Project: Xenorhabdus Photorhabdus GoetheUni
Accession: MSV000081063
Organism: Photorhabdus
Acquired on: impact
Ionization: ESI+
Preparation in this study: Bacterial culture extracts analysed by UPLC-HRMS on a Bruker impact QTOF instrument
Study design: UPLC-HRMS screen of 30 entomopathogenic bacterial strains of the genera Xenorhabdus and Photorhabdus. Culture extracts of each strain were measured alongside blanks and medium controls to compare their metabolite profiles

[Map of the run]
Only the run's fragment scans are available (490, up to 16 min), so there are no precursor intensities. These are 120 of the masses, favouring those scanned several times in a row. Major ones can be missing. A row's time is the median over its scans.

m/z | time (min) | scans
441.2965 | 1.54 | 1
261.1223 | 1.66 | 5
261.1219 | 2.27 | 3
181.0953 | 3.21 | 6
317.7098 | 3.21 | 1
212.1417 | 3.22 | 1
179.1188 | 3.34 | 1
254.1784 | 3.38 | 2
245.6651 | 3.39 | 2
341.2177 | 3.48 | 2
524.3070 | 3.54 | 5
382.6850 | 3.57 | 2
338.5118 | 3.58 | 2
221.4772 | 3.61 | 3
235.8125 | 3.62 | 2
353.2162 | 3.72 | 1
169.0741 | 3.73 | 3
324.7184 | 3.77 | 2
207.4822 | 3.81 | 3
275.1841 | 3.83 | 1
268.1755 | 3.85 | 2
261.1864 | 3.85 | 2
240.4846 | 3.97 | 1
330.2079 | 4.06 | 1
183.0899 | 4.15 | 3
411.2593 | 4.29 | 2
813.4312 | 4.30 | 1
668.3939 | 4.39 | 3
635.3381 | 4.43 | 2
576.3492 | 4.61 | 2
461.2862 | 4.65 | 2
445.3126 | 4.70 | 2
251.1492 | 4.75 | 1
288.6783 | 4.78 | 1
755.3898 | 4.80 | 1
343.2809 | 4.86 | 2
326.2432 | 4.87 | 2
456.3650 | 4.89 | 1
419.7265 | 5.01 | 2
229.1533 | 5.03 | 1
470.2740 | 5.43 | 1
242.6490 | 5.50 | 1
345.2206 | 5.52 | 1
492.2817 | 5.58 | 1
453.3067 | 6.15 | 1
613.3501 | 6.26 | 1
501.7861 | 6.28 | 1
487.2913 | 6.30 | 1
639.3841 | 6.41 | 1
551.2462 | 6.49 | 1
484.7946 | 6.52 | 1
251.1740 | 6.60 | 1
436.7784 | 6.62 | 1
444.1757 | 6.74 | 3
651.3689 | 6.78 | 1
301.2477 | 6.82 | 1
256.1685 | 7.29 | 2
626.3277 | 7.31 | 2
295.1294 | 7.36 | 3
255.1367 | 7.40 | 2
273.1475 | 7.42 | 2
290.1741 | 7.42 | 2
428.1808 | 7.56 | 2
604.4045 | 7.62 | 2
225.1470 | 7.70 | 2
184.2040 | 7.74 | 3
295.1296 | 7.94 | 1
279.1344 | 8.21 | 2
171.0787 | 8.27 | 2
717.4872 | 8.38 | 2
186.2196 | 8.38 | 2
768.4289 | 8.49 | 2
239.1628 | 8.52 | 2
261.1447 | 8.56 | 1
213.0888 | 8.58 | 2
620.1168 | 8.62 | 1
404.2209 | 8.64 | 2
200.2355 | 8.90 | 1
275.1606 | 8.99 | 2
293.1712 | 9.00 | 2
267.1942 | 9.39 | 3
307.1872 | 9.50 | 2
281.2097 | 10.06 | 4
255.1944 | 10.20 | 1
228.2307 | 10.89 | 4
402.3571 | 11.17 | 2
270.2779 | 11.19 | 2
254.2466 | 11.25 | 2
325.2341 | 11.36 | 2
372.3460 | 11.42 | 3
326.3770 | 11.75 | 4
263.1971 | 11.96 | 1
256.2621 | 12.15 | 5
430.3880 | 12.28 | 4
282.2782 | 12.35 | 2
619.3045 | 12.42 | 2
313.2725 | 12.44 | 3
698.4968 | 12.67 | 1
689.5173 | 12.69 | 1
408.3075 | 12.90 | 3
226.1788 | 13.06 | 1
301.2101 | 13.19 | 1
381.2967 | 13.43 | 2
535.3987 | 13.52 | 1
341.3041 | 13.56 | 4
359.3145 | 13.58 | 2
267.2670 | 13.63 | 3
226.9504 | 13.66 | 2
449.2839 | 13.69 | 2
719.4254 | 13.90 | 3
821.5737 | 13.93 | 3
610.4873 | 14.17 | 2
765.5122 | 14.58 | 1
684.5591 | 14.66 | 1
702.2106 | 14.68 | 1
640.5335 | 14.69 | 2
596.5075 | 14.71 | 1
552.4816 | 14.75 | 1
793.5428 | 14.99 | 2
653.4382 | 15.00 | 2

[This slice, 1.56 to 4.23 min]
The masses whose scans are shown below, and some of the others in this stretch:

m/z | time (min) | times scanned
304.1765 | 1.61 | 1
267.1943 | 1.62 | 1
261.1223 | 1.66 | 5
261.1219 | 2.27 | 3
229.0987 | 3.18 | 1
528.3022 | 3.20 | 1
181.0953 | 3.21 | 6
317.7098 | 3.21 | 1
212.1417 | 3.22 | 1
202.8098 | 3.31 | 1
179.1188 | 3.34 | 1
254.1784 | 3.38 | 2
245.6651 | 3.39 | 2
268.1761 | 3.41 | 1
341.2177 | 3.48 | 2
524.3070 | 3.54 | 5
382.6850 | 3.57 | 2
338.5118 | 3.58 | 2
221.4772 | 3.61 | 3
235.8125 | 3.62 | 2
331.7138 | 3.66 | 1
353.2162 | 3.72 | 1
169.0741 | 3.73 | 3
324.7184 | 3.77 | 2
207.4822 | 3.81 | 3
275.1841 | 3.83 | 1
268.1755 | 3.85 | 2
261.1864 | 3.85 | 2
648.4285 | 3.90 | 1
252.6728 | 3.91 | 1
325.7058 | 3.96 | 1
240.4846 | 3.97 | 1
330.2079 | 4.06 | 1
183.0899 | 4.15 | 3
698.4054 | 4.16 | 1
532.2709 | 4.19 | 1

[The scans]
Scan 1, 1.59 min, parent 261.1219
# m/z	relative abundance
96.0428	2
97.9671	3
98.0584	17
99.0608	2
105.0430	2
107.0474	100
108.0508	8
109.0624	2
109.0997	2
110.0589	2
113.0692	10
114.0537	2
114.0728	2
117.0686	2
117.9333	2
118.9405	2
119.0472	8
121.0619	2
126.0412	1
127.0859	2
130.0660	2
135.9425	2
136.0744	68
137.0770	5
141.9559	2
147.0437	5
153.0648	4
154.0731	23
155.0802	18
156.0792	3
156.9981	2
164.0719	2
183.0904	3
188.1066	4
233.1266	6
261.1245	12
Formula C14H16N2O3, ion [M+H]+. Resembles cyclo(tyrosyl-prolyl) (O=C1C(Cc2ccc(O)cc2)N=C(O)C2CCCN12) but not peak for peak; possibly an isomer. Class: Organic acids and derivatives > Carboxylic acids and derivatives.
Fragment ions:
233.1266 = C13H17N2O2+ (loss of CO)
188.1066 = C12H14NO+ (loss of C2H3NO2)
155.0802 = C7H11N2O2+
153.0648 = C7H9N2O2+
147.0437 = C9H7O2+
136.0744 = C8H10NO+
127.0859 = C6H11N2O+
121.0619 = C8H9O+
119.0472 = C8H7O+
114.0537 = C5H8NO2+
113.0692 = C5H9N2O+
110.0589 = C6H8NO+
109.0624 = C7H9O+
107.0474 = C7H7O+
105.0430 = C6H5N2+
98.0584 = C5H8NO+
96.0428 = C5H6NO+

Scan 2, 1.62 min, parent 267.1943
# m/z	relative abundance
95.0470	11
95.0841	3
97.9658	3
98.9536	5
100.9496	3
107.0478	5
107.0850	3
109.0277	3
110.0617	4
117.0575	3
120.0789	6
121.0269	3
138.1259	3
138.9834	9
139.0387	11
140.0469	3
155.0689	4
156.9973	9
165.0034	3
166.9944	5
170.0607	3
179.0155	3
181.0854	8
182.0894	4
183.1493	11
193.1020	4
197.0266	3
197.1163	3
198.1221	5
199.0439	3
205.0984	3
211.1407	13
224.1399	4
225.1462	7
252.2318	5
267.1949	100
Neutral losses: C3H6 to 225.1462. Fragments with one fitting formula: 107.0850 C8H11+. No confident formula. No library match.

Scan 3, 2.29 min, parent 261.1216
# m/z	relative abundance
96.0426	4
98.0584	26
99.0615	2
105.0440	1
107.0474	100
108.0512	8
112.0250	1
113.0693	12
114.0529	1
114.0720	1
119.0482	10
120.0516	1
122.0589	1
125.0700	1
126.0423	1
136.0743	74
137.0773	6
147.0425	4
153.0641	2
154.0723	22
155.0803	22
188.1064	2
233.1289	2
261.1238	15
Level 2: cyclo(tyrosyl-prolyl) | C14H16N2O3 | [M+H]+ | O=C1C(Cc2ccc(O)cc2)N=C(O)C2CCCN12 A positional isomer or stereoisomer could give the same spectrum. Compound class: Organic acids and derivatives > Carboxylic acids and derivatives.
Fragment ions:
261.1238 = precursor
233.1289 = C13H17N2O2+ (loss of CO)
188.1064 = C12H14NO+ (loss of C2H3NO2)
155.0803 = C7H11N2O2+
153.0641 = C7H9N2O2+
147.0425 = C9H7O2+
136.0743 = C8H10NO+ tyrosine immonium
125.0700 = C6H9N2O+
119.0482 = C8H7O+
114.0529 = C5H8NO2+
113.0693 = C5H9N2O+
107.0474 = C7H7O+ hydroxybenzyl
105.0440 = C6H5N2+
98.0584 = C5H8NO+

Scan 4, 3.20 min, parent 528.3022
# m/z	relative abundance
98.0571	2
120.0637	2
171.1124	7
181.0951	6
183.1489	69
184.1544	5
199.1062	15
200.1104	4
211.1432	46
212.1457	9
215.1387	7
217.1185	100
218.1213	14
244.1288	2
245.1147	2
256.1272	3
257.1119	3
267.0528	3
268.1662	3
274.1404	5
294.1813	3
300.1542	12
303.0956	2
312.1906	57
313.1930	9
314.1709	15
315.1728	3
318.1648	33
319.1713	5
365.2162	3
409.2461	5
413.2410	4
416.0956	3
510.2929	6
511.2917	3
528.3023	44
C24H42N5O8+; most likely C24H41N5O8 as [M+H]+. No structure assigned. Class: Polypeptides.
Candidates for C24H41N5O8 [M+H]+, with the chance of each:
13% CC(C)CC(NC(=O)C1CCCN1)C(=O)NC(C(=O)N1CCCC1C(=O)NC(C(=O)O)C(C)O)C(C)O (in silico)
5% CCC(C)C(NC(=O)C1CCCN1)C(=O)NC(C(=O)N1CCCC1C(=O)NC(C(=O)O)C(C)O)C(C)O (in silico)
82% none of these
Fragment ions:
528.3023 = precursor
510.2929 = C24H40N5O7+ (loss of H2O)
314.1709 = C14H24N3O5+
312.1906 = C15H26N3O4+
300.1542 = C13H22N3O5+
211.1432 = C11H19N2O2+
199.1062 = C9H15N2O3+
183.1489 = C10H19N2O+
181.0951 = C9H13N2O2+
171.1124 = C8H15N2O2+

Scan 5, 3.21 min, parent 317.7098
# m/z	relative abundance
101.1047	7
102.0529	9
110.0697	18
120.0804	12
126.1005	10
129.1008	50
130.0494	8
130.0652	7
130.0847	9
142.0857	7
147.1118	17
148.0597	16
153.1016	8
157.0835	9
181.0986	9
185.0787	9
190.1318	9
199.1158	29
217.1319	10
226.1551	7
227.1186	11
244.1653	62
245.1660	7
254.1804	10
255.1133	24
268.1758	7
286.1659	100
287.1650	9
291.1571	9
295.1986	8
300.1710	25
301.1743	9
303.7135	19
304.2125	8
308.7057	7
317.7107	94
Fragments with one fitting formula: 102.0529 C4H8NO2+, 101.1047 C5H13N2+. No confident formula. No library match.

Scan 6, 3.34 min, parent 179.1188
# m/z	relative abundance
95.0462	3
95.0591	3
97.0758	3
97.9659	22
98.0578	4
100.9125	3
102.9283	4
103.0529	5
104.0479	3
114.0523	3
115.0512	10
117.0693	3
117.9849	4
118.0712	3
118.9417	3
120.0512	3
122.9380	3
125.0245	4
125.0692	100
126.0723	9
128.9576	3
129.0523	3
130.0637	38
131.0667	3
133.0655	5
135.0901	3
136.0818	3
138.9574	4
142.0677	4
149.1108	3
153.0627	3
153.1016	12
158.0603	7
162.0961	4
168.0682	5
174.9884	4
Candidate ion formulas, none certain: C10H15N2O+ 0.52. Top candidate: [M+H]+ of C10H14N2O. Under C10H15N2O+: assigned ions: 153.1016 C8H13N2O+, 130.0637 C9H8N+, 125.0692 C6H9N2O+, 103.0529 C8H7+. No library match.

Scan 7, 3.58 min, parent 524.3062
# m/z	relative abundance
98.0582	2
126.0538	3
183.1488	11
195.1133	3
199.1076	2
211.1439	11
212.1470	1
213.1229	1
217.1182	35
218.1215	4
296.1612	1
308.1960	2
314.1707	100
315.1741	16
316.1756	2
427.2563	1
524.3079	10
C25H42N5O7+; most likely C25H41N5O7 as [M+H]+. No structure assigned. Class: Polypeptides.
Candidates for C25H41N5O7 [M+H]+, with the chance of each:
16% CCC(C)C(NC(=O)C1CCCN1)C(=O)N1CCCC1C(=O)N1CCCC1C(=O)NC(C(=O)O)C(C)O (in silico)
8% CC(C)CC(NC(=O)C1CCCN1)C(=O)N1CCCC1C(=O)N1CCCC1C(=O)NC(C(=O)O)C(C)O (in silico)
76% none of these
Fragment ions:
524.3079 = precursor
183.1488 = C10H19N2O+

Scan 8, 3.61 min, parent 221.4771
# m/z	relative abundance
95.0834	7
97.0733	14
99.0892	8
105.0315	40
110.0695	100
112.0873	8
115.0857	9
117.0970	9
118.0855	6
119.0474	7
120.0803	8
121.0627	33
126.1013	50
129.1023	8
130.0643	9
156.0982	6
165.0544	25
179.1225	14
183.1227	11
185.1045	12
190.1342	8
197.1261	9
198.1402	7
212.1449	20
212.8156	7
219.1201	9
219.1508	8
No confident formula. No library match.

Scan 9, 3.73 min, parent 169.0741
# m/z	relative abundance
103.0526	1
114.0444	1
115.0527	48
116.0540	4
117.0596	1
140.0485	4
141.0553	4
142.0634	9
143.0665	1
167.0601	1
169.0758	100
[M+H]+ of Norharman (C11H8N2); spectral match. c1ccc2c(c1)[nH]c1cnccc12 Ambiguous: Carboline (c1ccc2c(c1)[nH]c1ncccc12) fits too. Compound class: Organoheterocyclic compounds > Indoles and derivatives.
Fragment ions:
169.0758 = precursor
142.0634 = C10H8N+ (loss of HCN)
140.0485 = C10H6N+ (loss of CH3N)
115.0527 = C9H7+ (loss of C2H2N2)

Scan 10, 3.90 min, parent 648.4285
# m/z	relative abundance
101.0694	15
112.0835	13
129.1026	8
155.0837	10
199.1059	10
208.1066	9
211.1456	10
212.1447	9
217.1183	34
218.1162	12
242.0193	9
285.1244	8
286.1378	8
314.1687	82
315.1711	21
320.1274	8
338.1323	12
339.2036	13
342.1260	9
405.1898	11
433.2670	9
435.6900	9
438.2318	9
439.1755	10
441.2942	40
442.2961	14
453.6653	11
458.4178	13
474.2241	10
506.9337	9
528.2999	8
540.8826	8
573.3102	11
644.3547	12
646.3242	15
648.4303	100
Fragments with one fitting formula: 129.1026 C6H13N2O+, 101.0694 C4H9N2O+. No confident formula. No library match.

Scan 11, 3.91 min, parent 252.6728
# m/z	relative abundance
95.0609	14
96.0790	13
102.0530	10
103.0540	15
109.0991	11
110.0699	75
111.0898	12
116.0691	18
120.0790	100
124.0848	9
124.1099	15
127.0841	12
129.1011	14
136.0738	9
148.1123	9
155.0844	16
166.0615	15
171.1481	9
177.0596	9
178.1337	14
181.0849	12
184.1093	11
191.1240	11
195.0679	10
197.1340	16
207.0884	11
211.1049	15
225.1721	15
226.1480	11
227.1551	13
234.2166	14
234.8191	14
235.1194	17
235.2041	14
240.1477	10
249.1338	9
No confident formula. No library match.

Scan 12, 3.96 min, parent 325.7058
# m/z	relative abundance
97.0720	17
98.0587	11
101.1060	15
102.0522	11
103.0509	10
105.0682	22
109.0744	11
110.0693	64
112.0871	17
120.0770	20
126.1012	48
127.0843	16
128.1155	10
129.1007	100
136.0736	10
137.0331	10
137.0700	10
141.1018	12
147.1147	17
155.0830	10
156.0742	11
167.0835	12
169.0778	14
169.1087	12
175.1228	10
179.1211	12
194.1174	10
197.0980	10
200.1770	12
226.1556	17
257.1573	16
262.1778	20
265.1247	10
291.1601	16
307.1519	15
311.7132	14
Fragments with one fitting formula: 101.1060 C5H13N2+. No confident formula. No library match.

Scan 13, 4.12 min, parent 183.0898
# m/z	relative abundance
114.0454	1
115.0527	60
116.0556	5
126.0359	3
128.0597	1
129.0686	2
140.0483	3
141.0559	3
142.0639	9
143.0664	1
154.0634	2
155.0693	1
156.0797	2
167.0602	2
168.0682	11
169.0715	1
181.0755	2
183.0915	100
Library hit: Harman; C12H10N2; [M+H]+; Cc1nccc2c1[nH]c1ccccc12. Stereochemistry is not determined.
Fragment ions:
183.0915 = precursor
167.0602 = C11H7N2+ (loss of CH4)
156.0797 = C11H10N+ (loss of HCN)
154.0634 = C11H8N+ (loss of CH3N)
142.0639 = C10H8N+ (loss of C2H3N)
140.0483 = C10H6N+ (loss of C2H5N)
129.0686 = C10H9+ (loss of C2H2N2)
115.0527 = C9H7+ (loss of C3H4N2)

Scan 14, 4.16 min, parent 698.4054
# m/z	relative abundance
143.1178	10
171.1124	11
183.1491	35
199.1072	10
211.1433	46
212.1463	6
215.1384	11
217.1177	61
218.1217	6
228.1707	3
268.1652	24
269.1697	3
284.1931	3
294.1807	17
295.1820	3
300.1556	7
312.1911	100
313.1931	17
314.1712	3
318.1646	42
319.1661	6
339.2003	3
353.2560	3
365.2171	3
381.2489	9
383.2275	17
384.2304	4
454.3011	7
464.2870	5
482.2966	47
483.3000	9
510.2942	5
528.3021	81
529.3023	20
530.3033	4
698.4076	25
C32H56N7O10+; most likely C32H55N7O10 as [M+H]+. No structure assigned. Class: Polypeptides.
Fragment ions:
698.4076 = precursor
215.1384 = C10H19N2O3+
211.1433 = C11H19N2O2+
199.1072 = C9H15N2O3+
183.1491 = C10H19N2O+
171.1124 = C8H15N2O2+
143.1178 = C7H15N2O+

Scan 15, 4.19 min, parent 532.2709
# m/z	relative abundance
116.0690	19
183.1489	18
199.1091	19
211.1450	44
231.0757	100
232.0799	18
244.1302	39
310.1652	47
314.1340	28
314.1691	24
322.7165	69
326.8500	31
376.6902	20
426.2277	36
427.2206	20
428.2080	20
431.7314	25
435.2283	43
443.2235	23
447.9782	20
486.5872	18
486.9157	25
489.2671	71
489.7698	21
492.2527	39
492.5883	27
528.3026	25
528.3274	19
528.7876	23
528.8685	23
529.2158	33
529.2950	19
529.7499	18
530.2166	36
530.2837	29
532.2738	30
Neutral losses: HNCO to 489.2671. Fragments with one fitting formula: 116.0690 C5H10NO2+. No confident formula. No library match.

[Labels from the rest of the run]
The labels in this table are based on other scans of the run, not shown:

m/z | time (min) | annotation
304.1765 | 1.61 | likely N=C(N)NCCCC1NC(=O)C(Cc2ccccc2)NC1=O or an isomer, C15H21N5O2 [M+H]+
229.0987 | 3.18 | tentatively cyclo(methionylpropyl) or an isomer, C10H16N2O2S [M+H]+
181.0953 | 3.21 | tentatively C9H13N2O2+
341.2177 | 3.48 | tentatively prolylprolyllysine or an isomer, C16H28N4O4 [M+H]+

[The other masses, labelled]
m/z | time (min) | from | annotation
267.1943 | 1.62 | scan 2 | unassigned
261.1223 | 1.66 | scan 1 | tentatively cyclo(tyrosyl-prolyl) or an isomer, C14H16N2O3 [M+H]+
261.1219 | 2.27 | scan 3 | putatively cyclo(tyrosyl-prolyl), C14H16N2O3 [M+H]+
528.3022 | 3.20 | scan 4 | probably C24H41N5O8 [M+H]+
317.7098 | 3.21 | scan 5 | unassigned
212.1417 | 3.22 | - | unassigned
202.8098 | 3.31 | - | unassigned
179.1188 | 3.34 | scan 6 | unassigned
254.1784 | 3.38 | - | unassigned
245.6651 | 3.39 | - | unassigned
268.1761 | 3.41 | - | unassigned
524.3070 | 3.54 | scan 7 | probably C25H41N5O7 [M+H]+
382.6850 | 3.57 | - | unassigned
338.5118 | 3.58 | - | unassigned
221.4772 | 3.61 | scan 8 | unassigned
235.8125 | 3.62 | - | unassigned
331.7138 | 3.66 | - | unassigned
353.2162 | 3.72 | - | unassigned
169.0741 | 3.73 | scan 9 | putatively Norharman or an isomer, C11H8N2 [M+H]+
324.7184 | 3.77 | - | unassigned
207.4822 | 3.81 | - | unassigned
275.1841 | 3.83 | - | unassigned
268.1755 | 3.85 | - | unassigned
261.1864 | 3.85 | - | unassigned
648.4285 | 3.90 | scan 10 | unassigned
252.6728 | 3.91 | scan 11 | unassigned
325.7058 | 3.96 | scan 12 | unassigned
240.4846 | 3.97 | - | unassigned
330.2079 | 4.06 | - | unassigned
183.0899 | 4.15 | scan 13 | putatively Harman, C12H10N2 [M+H]+
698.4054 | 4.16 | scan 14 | probably C32H55N7O10 [M+H]+
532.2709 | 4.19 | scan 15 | unassigned